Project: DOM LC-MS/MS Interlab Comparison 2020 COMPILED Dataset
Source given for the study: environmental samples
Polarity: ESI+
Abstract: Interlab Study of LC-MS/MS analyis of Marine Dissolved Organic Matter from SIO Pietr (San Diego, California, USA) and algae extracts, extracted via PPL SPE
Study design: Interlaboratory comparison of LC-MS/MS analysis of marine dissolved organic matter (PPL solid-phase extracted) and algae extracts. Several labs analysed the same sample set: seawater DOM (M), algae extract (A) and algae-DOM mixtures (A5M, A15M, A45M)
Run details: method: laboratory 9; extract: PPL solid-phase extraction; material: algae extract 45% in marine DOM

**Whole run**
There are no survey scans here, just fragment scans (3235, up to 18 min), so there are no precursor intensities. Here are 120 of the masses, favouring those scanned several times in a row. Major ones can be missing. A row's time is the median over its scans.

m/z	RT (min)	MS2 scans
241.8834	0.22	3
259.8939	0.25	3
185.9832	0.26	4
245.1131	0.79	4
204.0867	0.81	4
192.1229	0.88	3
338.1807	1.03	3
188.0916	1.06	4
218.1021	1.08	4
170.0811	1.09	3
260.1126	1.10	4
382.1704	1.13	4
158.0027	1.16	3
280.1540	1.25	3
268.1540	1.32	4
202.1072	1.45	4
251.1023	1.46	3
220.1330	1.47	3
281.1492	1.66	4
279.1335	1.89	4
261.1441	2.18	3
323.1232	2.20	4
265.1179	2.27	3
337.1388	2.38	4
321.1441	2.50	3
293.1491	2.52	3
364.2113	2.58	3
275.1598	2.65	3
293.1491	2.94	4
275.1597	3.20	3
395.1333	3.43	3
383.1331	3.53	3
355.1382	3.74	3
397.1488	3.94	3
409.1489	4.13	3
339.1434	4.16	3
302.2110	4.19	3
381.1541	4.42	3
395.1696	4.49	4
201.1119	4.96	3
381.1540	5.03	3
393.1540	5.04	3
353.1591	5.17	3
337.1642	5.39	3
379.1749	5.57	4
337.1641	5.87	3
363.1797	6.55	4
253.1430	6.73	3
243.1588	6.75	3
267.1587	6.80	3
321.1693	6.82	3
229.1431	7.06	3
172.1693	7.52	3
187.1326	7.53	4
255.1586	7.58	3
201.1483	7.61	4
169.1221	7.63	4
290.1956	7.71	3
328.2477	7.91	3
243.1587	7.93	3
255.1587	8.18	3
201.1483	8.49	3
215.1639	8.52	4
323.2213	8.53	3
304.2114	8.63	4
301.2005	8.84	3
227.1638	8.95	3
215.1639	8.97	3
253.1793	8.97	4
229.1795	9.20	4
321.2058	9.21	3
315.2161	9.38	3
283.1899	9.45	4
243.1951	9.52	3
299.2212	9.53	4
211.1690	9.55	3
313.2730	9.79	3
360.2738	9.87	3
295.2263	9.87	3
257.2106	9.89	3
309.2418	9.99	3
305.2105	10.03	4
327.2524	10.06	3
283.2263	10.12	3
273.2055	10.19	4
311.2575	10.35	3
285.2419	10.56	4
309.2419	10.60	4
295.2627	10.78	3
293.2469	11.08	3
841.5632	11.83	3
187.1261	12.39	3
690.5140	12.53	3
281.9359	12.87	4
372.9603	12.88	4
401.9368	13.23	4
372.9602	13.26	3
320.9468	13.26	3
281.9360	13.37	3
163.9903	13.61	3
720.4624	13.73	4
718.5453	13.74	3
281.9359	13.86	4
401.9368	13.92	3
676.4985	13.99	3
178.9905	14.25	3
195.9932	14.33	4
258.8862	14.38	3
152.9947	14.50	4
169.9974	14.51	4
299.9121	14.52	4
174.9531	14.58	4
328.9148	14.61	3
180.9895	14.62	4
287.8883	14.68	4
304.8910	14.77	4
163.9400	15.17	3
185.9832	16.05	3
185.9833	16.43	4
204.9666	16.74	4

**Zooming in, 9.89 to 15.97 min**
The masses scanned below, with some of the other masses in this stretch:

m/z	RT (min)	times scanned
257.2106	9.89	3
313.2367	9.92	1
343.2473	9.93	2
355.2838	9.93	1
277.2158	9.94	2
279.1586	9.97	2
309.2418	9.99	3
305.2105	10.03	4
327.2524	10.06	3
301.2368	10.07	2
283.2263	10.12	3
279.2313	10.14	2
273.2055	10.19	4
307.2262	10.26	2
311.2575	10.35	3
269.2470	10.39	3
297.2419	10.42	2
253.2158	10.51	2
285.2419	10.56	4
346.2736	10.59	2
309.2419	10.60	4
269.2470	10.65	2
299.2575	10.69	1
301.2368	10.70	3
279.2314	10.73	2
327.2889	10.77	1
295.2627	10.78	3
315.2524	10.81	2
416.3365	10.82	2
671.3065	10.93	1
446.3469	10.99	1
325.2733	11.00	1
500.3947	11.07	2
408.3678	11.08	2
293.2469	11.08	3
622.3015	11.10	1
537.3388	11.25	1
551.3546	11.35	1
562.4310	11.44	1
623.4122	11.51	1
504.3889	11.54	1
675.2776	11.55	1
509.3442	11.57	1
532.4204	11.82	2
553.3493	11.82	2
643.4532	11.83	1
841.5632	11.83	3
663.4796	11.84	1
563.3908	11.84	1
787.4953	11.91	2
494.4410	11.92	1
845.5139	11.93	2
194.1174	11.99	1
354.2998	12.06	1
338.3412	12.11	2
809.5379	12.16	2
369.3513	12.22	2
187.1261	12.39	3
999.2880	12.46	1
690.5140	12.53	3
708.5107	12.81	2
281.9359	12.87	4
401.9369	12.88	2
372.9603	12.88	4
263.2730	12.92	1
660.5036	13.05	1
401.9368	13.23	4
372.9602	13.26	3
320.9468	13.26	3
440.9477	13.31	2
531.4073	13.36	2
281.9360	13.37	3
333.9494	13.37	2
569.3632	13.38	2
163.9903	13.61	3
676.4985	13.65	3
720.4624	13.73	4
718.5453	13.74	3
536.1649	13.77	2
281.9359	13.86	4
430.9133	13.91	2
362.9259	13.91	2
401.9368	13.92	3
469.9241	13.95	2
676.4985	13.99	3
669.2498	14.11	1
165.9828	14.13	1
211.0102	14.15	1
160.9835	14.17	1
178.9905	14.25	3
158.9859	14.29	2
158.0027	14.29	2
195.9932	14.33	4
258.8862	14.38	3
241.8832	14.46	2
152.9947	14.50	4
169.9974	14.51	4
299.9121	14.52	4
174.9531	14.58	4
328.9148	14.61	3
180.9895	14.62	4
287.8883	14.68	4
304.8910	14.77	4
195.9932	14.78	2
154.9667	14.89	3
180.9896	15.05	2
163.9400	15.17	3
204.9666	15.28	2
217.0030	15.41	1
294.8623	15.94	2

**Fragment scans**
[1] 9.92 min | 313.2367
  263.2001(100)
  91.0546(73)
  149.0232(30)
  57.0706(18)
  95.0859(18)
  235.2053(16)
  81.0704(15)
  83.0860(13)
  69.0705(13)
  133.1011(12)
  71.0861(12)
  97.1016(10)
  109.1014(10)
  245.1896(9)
Tentatively the lipid FA 17:2;O2 methyl ester (C18H32O4, [M+H]+).
Peak assignments: 57.0706: C4H9+; 69.0705: C5H9+; 71.0861: C5H11+; 81.0704: C6H9+; 83.0860: C6H11+; 91.0546: C7H7+; 95.0859: C7H11+; 97.1016: C7H13+; 109.1014: C8H13+; 133.1011: C10H13+; 235.2053: C16H27O+; 245.1896: C17H25O+; 263.2001: C17H27O2+

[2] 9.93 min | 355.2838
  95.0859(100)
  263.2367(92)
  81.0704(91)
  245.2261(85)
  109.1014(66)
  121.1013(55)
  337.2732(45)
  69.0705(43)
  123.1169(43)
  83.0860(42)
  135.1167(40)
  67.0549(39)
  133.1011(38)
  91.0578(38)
Likely formula C21H38O4 ([M+H]+, ion C21H39O4+).
Peak assignments: 67.0549: C5H7+; 69.0705: C5H9+; 81.0704: C6H9+; 83.0860: C6H11+; 95.0859: C7H11+; 109.1014: C8H13+; 121.1013: C9H13+; 123.1169: C9H15+; 133.1011: C10H13+; 135.1167: C10H15+; 245.2261: C18H29+; 263.2367: C18H31O+

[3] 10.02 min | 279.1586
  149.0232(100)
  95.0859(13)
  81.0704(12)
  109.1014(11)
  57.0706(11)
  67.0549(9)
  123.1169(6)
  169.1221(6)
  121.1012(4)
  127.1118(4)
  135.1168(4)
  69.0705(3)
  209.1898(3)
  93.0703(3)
Formula C16H22O4, ion [M+H]+. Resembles Dibutyl phthalate (CCCCOC(=O)c1ccccc1C(=O)OCCCC) but not peak for peak; possibly an isomer. Belongs to Benzenoids / Benzene and substituted derivatives.
Peak assignments: 67.0549: C5H7+; 69.0705: C5H9+; 81.0704: C6H9+; 93.0703: C7H9+; 95.0859: C7H11+; 109.1014: C8H13+; 121.1012: C9H13+; 123.1169: C9H15+; 135.1168: C10H15+; 149.0232: C8H5O3+

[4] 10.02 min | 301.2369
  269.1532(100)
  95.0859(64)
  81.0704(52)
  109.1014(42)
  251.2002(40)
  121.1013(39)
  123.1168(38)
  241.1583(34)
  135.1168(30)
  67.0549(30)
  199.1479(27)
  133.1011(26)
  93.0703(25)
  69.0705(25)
Likely formula C17H32O4 ([M+H]+, ion C17H33O4+).
Peak assignments: 67.0549: C5H7+; 69.0705: C5H9+; 81.0704: C6H9+; 93.0703: C7H9+; 95.0859: C7H11+; 109.1014: C8H13+; 121.1013: C9H13+; 123.1168: C9H15+; 133.1011: C10H13+; 135.1168: C10H15+; 199.1479: C15H19+; 251.2002: C16H27O2+

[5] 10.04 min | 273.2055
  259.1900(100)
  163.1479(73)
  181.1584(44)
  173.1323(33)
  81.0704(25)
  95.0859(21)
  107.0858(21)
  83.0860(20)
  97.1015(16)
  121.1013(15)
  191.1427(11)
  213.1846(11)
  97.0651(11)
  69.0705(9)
Likely formula C15H28O4 ([M+H]+, ion C15H29O4+).
Ranked candidates for C15H28O4 [M+H]+: Dimethyl brassylate, COC(=O)CCCCCCCCCCCC(=O)OC: 15%; not listed: 85%
Peak assignments: 69.0705: C5H9+; 81.0704: C6H9+; 83.0860: C6H11+; 95.0859: C7H11+; 97.0651: C6H9O+; 97.1015: C7H13+; 107.0858: C8H11+; 121.1013: C9H13+; 163.1479: C12H19+; 173.1323: C13H17+; 181.1584: C12H21O+; 191.1427: C13H19O+; 213.1846: C13H25O2+; 259.1900: C14H27O4+

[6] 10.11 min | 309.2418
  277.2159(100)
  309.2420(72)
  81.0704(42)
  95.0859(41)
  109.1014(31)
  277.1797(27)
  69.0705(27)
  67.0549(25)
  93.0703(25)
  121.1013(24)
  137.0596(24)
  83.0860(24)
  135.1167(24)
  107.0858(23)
Tentatively the lipid FA 18:3;O methyl ester (C19H32O3, [M+H]+).
Peak assignments: 67.0549: C5H7+; 69.0705: C5H9+; 81.0704: C6H9+; 83.0860: C6H11+; 93.0703: C7H9+; 95.0859: C7H11+; 107.0858: C8H11+; 109.1014: C8H13+; 121.1013: C9H13+; 135.1167: C10H15+; 137.0596: C8H9O2+; 277.2159: C18H29O2+; 309.2420: C19H33O3+ precursor

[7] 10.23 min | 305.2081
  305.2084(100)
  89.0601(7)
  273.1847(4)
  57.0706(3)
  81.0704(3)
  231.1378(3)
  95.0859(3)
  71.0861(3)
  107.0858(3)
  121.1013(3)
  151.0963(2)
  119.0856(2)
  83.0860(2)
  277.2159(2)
Composition C17H30NaO3+; not identified further. This ion alone may not settle the call.
Peak assignments: 57.0706: C4H9+; 71.0861: C5H11+; 81.0704: C6H9+; 83.0860: C6H11+; 95.0859: C7H11+; 107.0858: C8H11+; 119.0856: C9H11+; 121.1013: C9H13+; 305.2084: C17H30NaO3+ precursor

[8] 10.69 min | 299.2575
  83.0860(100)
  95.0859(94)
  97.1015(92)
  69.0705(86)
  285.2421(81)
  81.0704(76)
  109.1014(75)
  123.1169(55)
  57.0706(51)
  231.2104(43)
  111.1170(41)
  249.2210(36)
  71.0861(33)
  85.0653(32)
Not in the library, but it fragments like Methyl 12-hydroxyoctadecanoate (CCCCCCC(O)CCCCCCCCCCC(=O)OC) offset by -16.0313 = -CH4. That gives C18H34O3 ([M+H]+). The formula is firmer than the structure.
Peak assignments: 57.0706: C4H9+; 69.0705: C5H9+; 71.0861: C5H11+; 81.0704: C6H9+; 83.0860: C6H11+; 85.0653: C5H9O+; 95.0859: C7H11+; 97.1015: C7H13+; 109.1014: C8H13+; 111.1170: C8H15+; 123.1169: C9H15+; 231.2104: C17H27+; 249.2210: C17H29O+

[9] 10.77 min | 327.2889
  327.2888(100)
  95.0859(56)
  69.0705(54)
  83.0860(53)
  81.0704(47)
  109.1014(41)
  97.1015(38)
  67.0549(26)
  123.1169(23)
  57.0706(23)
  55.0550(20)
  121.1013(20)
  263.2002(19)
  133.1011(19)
Composition C20H39O3+; not identified further.
Peak assignments: 55.0550: C4H7+; 57.0706: C4H9+; 67.0549: C5H7+; 69.0705: C5H9+; 81.0704: C6H9+; 83.0860: C6H11+; 95.0859: C7H11+; 97.1015: C7H13+; 109.1014: C8H13+; 121.1013: C9H13+; 123.1169: C9H15+; 133.1011: C10H13+; 327.2888: C20H39O3+ precursor

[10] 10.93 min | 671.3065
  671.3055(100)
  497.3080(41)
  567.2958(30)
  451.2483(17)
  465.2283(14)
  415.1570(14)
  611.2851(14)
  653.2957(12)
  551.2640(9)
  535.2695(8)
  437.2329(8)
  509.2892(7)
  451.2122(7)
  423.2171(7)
No confident formula. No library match.

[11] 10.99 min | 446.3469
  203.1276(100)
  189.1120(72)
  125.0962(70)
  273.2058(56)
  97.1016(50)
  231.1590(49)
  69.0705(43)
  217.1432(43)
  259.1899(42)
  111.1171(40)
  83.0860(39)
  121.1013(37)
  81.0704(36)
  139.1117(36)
Likely formula C24H44O6 ([M+NH4]+, ion C24H48NO6+). Likely class: Fatty Acyls.
Ranked candidates for C24H44O6 [M+NH4]+: O=C(O)CCCCCCCCCCCCCOC(=O)CCCCCCCCC(=O)O (in silico): 12%; not listed: 88%
Peak assignments: 69.0705: C5H9+; 81.0704: C6H9+; 83.0860: C6H11+; 97.1016: C7H13+; 111.1171: C8H15+; 121.1013: C9H13+; 125.0962: C8H13O+; 139.1117: C9H15O+; 189.1120: C9H17O4+; 203.1276: C10H19O4+; 217.1432: C11H21O4+; 231.1590: C12H23O4+; 259.1899: C14H27O4+; 273.2058: C15H29O4+

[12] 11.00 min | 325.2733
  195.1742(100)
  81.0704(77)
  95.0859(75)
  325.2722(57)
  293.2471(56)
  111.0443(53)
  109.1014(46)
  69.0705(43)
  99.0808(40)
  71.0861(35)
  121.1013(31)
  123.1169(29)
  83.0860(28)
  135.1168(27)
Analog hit: FA 16:1 | [M+H]+ | delta +70.0419 | +C4H6O. Formula C20H36O3, [M+H]+. The scaffold is a hypothesis.
Peak assignments: 69.0705: C5H9+; 71.0861: C5H11+; 81.0704: C6H9+; 83.0860: C6H11+; 95.0859: C7H11+; 99.0808: C6H11O+; 109.1014: C8H13+; 121.1013: C9H13+; 123.1169: C9H15+; 135.1168: C10H15+; 195.1742: C13H23O+; 325.2722: C20H37O3+ precursor

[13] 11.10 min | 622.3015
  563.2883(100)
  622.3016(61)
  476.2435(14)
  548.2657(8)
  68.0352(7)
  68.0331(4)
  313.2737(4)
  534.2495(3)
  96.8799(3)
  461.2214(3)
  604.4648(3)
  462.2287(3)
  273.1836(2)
Ranked ion formulas (unconfirmed): C30H49NNaO9S+, score 0.25; C35H44NO9+, score 0.08. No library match.

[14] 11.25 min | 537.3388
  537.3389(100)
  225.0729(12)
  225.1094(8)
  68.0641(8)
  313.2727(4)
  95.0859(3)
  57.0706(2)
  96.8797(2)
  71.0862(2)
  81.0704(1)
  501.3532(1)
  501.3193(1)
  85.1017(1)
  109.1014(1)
Ion formula probably C28H50NaO8+. This ion alone may not settle the call.
Peak assignments: 57.0706: C4H9+; 71.0862: C5H11+; 81.0704: C6H9+; 85.1017: C6H13+; 95.0859: C7H11+; 109.1014: C8H13+; 225.0729: C9H14NaO5+; 225.1094: C10H18NaO4+; 537.3389: C28H50NaO8+ precursor

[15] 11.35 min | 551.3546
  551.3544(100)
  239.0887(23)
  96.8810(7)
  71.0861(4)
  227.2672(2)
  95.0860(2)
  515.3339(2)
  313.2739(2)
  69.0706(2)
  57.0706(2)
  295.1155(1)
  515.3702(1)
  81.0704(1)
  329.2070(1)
Likely formula C29H52O8 ([M+Na]+, ion C29H52NaO8+). This ion alone may not settle the call.
Peak assignments: 57.0706: C4H9+; 69.0706: C5H9+; 71.0861: C5H11+; 81.0704: C6H9+; 95.0860: C7H11+; 239.0887: C10H16NaO5+; 295.1155: C13H20NaO6+; 313.2739: C19H37O3+; 551.3544: C29H52NaO8+ precursor

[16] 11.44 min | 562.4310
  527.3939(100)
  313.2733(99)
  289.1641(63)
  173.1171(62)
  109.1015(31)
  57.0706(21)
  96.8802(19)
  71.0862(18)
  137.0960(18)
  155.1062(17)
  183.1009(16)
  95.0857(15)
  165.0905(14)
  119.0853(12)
Likely formula C30H56O8 ([M+NH4]+, ion C30H60NO8+).
Peak assignments: 57.0706: C4H9+; 71.0862: C5H11+; 95.0857: C7H11+; 109.1015: C8H13+; 119.0853: C9H11+; 137.0960: C9H13O+; 155.1062: C9H15O2+; 165.0905: C10H13O2+; 173.1171: C9H17O3+; 183.1009: C10H15O3+; 289.1641: C14H25O6+; 527.3939: C30H55O7+

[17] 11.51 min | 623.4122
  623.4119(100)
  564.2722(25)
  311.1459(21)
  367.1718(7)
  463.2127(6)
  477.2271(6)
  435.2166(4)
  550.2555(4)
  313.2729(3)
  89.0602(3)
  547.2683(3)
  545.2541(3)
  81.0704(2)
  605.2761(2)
Fragments with one fitting formula: 89.0602 C4H9O2+, 81.0704 C6H9+. No confident formula. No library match.

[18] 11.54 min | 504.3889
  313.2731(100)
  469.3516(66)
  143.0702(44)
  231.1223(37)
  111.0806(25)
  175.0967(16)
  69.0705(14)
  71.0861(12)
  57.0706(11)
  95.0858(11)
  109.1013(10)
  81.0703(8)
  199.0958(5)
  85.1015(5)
Composition C27H54NO7+; not identified further. Likely class: Glycerolipids.
Peak assignments: 57.0706: C4H9+; 69.0705: C5H9+; 71.0861: C5H11+; 81.0703: C6H9+; 85.1015: C6H13+; 95.0858: C7H11+; 109.1013: C8H13+; 111.0806: C7H11O+; 143.0702: C7H11O3+; 175.0967: C8H15O4+; 231.1223: C11H19O5+

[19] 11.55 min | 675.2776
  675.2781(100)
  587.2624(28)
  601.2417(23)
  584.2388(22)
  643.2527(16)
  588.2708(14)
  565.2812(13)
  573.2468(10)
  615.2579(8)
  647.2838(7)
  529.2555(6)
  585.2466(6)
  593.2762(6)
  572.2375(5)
Likely formula C37H40N4O7 ([M+Na]+, ion C37H40N4NaO7+). Likely class: Tetrapyrroles and derivatives.
Ranked candidates for C37H40N4O7 [M+Na]+: C=Cc1c(C)c2cc3nc(c4c5nc(cc6[nH]c(cc1[nH]2)c(C)c6CC)C(C)=C5C(=O)OC4(OC)C(=O)OC)C(CCC(=O)OC)C3C: 12%; C=Cc1c(C)c2cc3nc(c(C(=O)C(=O)OC)c4nc(cc5[nH]c(cc1[nH]2)c(C)c5CC)C(C)=C4C(=O)OC)C(CCC(=O)OC)C3C (in silico): 4%; not listed: 84%
Peak assignments: 572.2375: C30H35N3NaO7+; 573.2468: C33H34N4NaO4+; 585.2466: C34H34N4NaO4+; 587.2624: C34H36N4NaO4+; 601.2417: C34H34N4NaO5+; 615.2579: C35H36N4NaO5+; 643.2527: C36H36N4NaO6+; 647.2838: C36H40N4NaO6+; 675.2781: C37H40N4NaO7+ precursor

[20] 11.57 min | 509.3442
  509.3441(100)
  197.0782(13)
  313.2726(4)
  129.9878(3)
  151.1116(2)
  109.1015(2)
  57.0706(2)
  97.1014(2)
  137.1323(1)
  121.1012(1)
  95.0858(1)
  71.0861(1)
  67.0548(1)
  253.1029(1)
Ion formula probably C27H50NaO7+.
Peak assignments: 57.0706: C4H9+; 67.0548: C5H7+; 71.0861: C5H11+; 95.0858: C7H11+; 97.1014: C7H13+; 109.1015: C8H13+; 121.1012: C9H13+; 137.1323: C10H17+; 151.1116: C10H15O+; 197.0782: C8H14NaO4+; 509.3441: C27H50NaO7+ precursor

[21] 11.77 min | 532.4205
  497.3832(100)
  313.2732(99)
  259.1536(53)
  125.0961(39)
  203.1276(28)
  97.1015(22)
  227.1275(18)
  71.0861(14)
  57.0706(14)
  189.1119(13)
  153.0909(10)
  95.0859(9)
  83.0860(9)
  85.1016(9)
Likely formula C29H54O7 ([M+NH4]+, ion C29H58NO7+).
Ranked candidates for C29H54O7 [M+NH4]+: CCCCCCCCCCCCCCCC(=O)OCC(CO)OC(=O)CCCCCCCC(=O)OC (in silico): 5%; CCCCCCCCCCCCCCCC(=O)OC(CO)COC(=O)CCCCCCCC(=O)OC (in silico): 5%; not listed: 90%
Peak assignments: 57.0706: C4H9+; 71.0861: C5H11+; 83.0860: C6H11+; 85.1016: C6H13+; 95.0859: C7H11+; 97.1015: C7H13+; 125.0961: C8H13O+; 153.0909: C9H13O2+; 189.1119: C9H17O4+; 203.1276: C10H19O4+; 227.1275: C12H19O4+; 259.1536: C13H23O5+; 497.3832: C29H53O6+

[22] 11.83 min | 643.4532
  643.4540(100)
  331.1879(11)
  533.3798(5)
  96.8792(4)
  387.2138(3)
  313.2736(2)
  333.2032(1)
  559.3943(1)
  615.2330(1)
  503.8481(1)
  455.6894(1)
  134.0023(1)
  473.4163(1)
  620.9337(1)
Composition C37H64NaO7+; not identified further. This ion alone may not settle the call.
Peak assignments: 313.2736: C19H37O3+; 331.1879: C18H28NaO4+; 387.2138: C21H32NaO5+; 473.4163: C35H53+; 643.4540: C37H64NaO7+ precursor

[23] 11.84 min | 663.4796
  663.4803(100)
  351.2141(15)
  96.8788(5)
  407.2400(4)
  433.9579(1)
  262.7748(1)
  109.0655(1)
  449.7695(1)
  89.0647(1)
Likely formula C37H68O8 ([M+Na]+, ion C37H68NaO8+). Likely class: Fatty Acyls.
Peak assignments: 109.0655: C7H9O+; 351.2141: C18H32NaO5+; 407.2400: C21H36NaO6+; 663.4803: C37H68NaO8+ precursor

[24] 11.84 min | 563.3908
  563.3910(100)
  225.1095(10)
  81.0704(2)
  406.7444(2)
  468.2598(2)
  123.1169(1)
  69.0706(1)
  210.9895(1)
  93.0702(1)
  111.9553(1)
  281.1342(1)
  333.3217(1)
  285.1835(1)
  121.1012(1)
Likely formula C31H56O7 ([M+Na]+, ion C31H56NaO7+). This ion alone may not settle the call.
Peak assignments: 69.0706: C5H9+; 81.0704: C6H9+; 93.0702: C7H9+; 121.1012: C9H13+; 123.1169: C9H15+; 225.1095: C10H18NaO4+; 285.1835: C17H26NaO2+; 563.3910: C31H56NaO7+ precursor

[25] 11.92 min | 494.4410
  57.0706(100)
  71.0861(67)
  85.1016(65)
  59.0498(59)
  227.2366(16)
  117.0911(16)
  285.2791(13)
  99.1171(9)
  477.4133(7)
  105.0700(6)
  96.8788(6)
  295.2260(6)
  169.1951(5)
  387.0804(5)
Likely formula C27H56O6 ([M+NH4]+, ion C27H60NO6+). Likely class: Organooxygen compounds.
Ranked candidates for C27H56O6 [M+NH4]+: CCCCCCCCCCCCOCC(C)OCC(C)OCC(C)OCC(C)OCC(C)O (in silico): 19%; CCCCCCCCCCCCOC(C)COC(C)COC(C)COC(C)COC(C)CO: 12%; not listed: 69%
Peak assignments: 57.0706: C4H9+; 59.0498: C3H7O+; 71.0861: C5H11+; 85.1016: C6H13+; 99.1171: C7H15+; 105.0700: C8H9+; 117.0911: C6H13O2+; 169.1951: C12H25+; 227.2366: C15H31O+

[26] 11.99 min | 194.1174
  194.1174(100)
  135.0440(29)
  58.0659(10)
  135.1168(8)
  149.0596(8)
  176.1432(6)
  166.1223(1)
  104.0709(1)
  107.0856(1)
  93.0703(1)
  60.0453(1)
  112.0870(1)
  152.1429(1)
Composition C11H16NO2+; not identified further.
Peak assignments: 58.0659: C3H8N+; 135.0440: C8H7O2+; 135.1168: C10H15+; 149.0596: C9H9O2+; 194.1174: C11H16NO2+ precursor

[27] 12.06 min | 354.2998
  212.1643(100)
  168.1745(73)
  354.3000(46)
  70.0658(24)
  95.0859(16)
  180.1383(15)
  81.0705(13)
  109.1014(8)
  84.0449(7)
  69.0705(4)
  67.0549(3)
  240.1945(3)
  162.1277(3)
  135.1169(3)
Composition C21H40NO3+; not identified further.
Peak assignments: 70.0658: C4H8N+; 81.0705: C6H9+; 84.0449: C4H6NO+; 95.0859: C7H11+; 109.1014: C8H13+; 168.1745: C11H22N+; 180.1383: C11H18NO+; 212.1643: C12H22NO2+; 354.3000: C21H40NO3+ precursor

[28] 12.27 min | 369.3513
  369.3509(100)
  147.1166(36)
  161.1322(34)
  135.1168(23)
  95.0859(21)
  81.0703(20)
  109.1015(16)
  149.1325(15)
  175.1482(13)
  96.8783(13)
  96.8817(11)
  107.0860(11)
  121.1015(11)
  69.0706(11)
[M+H-2H2O]+ of C27H48O2; a weak lead is 5-beta-cholestan-3-beta,6-beta-diol, CC(C)CCCC(C)C1CCC2C3CC(O)C4CC(O)CCC4(C)C3CCC12C or something close to it. Likely class: Steroids and steroid derivatives.
Peak assignments: 69.0706: C5H9+; 81.0703: C6H9+; 95.0859: C7H11+; 107.0860: C8H11+; 109.1015: C8H13+; 121.1015: C9H13+; 135.1168: C10H15+; 147.1166: C11H15+; 149.1325: C11H17+; 161.1322: C12H17+; 175.1482: C13H19+; 369.3509: C27H45+ precursor

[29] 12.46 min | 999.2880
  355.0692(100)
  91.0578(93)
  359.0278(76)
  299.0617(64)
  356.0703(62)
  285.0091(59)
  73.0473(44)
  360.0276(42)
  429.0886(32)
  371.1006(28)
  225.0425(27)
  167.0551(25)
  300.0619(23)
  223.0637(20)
Reads as siloxane background ion.

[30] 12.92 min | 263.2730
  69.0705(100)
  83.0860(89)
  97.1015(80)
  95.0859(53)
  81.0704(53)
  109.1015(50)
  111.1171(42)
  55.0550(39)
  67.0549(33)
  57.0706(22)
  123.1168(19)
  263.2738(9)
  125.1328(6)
Composition C19H35+; not identified further.
Peak assignments: 55.0550: C4H7+; 57.0706: C4H9+; 67.0549: C5H7+; 69.0705: C5H9+; 81.0704: C6H9+; 83.0860: C6H11+; 95.0859: C7H11+; 97.1015: C7H13+; 109.1015: C8H13+; 111.1171: C8H15+; 123.1168: C9H15+; 125.1328: C9H17+; 263.2738: C19H35+ precursor

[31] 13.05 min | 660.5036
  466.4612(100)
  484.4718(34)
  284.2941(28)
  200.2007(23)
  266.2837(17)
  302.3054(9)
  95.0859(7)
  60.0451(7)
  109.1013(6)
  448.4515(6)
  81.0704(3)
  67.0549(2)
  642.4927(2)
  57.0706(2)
Likely formula C36H69NO9 ([M+H]+, ion C36H70NO9+).

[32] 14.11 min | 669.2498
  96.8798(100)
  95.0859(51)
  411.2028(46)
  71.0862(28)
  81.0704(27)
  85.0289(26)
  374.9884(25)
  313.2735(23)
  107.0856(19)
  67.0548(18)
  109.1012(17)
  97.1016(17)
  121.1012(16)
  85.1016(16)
Fragments with one fitting formula: 121.1012 C9H13+, 109.1012 C8H13+, 107.0856 C8H11+, 97.1016 C7H13+, 95.0859 C7H11+, 85.1016 C6H13+, 85.0289 C4H5O2+, 81.0704 C6H9+. No confident formula. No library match.

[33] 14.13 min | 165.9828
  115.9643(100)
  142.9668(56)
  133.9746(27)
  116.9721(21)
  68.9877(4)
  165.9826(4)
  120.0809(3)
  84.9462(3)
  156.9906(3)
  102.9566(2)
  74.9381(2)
Reads as inorganic or metal-containing ion.

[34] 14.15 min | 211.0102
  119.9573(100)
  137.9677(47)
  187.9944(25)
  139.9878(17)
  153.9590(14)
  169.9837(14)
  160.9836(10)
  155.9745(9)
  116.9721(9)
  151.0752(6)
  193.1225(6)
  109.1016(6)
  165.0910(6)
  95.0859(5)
No confident formula. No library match.

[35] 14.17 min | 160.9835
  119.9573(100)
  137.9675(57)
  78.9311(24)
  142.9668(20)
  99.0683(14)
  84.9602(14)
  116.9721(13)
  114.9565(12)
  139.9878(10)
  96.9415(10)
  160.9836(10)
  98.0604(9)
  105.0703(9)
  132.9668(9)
Reads as inorganic or metal-containing ion.

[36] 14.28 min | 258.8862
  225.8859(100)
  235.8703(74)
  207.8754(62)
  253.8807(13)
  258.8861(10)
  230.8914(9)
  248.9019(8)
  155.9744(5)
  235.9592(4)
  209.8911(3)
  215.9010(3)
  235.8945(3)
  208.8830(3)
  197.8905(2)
Reads as iron adduct ion (Fe2C4H5NO5+).

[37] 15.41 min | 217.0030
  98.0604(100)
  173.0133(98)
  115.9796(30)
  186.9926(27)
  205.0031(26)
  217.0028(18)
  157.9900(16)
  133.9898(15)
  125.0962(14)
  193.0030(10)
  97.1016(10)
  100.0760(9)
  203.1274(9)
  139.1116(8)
Reads as iron adduct ion (FeC6H11NO4+).

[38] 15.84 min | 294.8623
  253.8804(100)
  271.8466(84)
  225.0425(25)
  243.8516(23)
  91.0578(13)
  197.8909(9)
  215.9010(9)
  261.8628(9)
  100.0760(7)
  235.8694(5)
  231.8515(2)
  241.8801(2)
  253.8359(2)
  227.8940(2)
Reads as inorganic or metal-containing ion.

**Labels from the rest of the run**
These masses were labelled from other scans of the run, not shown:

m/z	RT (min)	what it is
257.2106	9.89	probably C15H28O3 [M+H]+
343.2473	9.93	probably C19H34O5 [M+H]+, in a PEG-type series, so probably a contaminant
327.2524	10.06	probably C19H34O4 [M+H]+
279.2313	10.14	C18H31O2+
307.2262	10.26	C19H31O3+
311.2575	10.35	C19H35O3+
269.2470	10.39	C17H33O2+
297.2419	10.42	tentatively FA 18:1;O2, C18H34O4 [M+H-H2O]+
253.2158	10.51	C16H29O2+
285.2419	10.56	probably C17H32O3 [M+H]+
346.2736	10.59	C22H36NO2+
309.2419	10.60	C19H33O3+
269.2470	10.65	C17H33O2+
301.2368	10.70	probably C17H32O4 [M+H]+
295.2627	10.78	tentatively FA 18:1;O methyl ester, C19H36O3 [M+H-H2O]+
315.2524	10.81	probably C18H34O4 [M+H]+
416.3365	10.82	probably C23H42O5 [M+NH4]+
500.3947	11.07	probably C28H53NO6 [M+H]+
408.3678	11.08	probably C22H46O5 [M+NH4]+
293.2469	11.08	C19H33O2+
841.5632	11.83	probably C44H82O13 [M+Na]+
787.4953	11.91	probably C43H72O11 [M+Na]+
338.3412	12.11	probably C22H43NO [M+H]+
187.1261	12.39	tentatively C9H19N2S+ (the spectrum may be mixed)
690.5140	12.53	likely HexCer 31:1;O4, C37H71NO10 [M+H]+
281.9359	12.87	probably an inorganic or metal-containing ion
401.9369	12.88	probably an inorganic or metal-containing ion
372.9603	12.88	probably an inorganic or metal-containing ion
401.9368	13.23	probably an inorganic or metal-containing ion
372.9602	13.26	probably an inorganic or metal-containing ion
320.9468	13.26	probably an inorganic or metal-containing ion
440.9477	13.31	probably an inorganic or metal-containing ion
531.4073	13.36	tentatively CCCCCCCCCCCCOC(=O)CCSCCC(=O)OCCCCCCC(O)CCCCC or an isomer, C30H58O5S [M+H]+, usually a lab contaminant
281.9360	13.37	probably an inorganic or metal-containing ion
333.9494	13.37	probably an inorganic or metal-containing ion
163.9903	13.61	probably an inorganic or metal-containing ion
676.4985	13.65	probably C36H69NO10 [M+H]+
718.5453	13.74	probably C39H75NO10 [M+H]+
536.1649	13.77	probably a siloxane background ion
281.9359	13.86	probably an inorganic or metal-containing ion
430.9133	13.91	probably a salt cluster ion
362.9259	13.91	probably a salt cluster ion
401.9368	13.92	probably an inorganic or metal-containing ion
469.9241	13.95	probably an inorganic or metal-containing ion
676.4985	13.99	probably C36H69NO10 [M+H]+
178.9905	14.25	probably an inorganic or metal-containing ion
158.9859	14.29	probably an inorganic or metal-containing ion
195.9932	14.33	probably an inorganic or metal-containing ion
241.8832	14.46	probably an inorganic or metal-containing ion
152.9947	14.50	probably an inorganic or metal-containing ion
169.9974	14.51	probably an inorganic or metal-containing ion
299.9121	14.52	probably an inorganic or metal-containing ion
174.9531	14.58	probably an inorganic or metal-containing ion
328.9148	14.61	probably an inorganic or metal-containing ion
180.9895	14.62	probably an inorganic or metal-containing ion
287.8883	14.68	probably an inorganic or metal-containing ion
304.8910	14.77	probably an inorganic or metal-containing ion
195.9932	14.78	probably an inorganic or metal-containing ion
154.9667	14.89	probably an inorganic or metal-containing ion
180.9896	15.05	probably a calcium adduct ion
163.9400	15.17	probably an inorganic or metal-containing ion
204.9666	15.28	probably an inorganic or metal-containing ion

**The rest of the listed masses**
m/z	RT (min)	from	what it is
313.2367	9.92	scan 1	tentatively FA 17:2;O2 methyl ester, C18H32O4 [M+H]+
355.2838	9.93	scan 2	probably C21H38O4 [M+H]+
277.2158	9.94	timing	probably [M+H-2H2O]+ of the molecule that gives 313.2367 (tentatively FA 17:2;O2 methyl ester)
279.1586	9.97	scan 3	tentatively Dibutyl phthalate or an isomer, C16H22O4 [M+H]+, usually a lab contaminant
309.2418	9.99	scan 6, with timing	tentatively FA 18:3;O methyl ester, C19H32O3 [M+H]+, though it may just be [M+H-H2O]+ of the molecule that gives 327.2524 (C19H34O4)
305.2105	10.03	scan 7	probably C17H30NaO3+
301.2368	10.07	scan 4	probably C17H32O4 [M+H]+
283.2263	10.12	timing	probably [M+H-H2O]+ of the molecule that gives 301.2368 (C17H32O4)
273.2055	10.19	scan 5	probably C15H28O4 [M+H]+
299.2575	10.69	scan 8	probably C18H34O3 [M+H]+
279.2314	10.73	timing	probably [M+H-2H2O]+ of the molecule that gives 315.2524 (C18H34O4)
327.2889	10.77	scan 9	C20H39O3+
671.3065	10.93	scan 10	unlabelled
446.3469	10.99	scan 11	probably C24H44O6 [M+NH4]+
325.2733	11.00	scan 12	probably C20H36O3 [M+H]+
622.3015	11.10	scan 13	unlabelled
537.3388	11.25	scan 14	tentatively C28H50NaO8+
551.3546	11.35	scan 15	probably C29H52O8 [M+Na]+
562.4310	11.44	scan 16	probably C30H56O8 [M+NH4]+
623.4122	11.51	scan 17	unlabelled
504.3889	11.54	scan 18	C27H54NO7+
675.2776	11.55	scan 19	probably C37H40N4O7 [M+Na]+
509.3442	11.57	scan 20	tentatively C27H50NaO7+
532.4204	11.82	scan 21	probably C29H54O7 [M+NH4]+
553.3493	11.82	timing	probably [M+K]+ of the molecule that gives 532.4204 (C29H54O7)
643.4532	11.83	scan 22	probably C37H64NaO7+
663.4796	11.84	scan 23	probably C37H68O8 [M+Na]+
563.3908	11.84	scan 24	probably C31H56O7 [M+Na]+
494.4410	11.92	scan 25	probably C27H56O6 [M+NH4]+
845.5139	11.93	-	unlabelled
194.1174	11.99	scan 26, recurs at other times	C11H16NO2+ (perhaps background, or a peak's tail)
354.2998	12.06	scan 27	C21H40NO3+
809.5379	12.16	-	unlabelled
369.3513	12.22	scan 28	tentatively 5-beta-cholestan-3-beta,6-beta-diol or an isomer, C27H48O2 [M+H-2H2O]+
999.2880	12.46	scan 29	probably a siloxane background ion
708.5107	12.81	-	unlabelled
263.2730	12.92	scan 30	C19H35+
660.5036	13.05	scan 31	probably C36H69NO9 [M+H]+
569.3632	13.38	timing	probably [M+K]+ of the molecule that gives 531.4073 (tentatively CCCCCCCCCCCCOC(=O)CCSCCC(=O)OCCCCCCC(O)CCCCC or an isomer), usually a lab contaminant
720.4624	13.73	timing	probably [M+2Na-H]+ of the molecule that gives 676.4985 (C36H69NO10)
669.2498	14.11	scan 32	unlabelled
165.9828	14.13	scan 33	probably an inorganic or metal-containing ion
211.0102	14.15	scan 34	unlabelled
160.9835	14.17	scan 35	probably an inorganic or metal-containing ion
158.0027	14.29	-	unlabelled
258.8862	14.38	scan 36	probably an iron adduct ion
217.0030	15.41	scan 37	probably an iron adduct ion
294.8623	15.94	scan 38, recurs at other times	probably an inorganic or metal-containing ion (perhaps background, or a peak's tail)

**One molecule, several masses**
- At 9.92 min, 2 masses probably come from one molecule, tentatively FA 17:2;O2 methyl ester (C18H32O4): 313.2367 [M+H]+ and 277.2158 [M+H-2H2O]+.
- At 10.07 min, 2 masses probably come from one molecule, C17H32O4: 301.2368 [M+H]+ and 283.2263 [M+H-H2O]+.
- At 10.81 min, 2 masses probably come from one molecule, C18H34O4: 315.2524 [M+H]+ and 279.2314 [M+H-2H2O]+.
- At 11.82 min, 2 masses probably come from one molecule, C29H54O7: 532.4204 [M+NH4]+ and 553.3493 [M+K]+.
- At 13.36 min, 2 masses probably come from one molecule, tentatively CCCCCCCCCCCCOC(=O)CCSCCC(=O)OCCCCCCC(O)CCCCC or an isomer (C30H58O5S), usually a lab contaminant: 531.4073 [M+H]+ and 569.3632 [M+K]+.
- At 13.65 min, 2 masses probably come from one molecule, C36H69NO10: 676.4985 [M+H]+ and 720.4624 [M+2Na-H]+.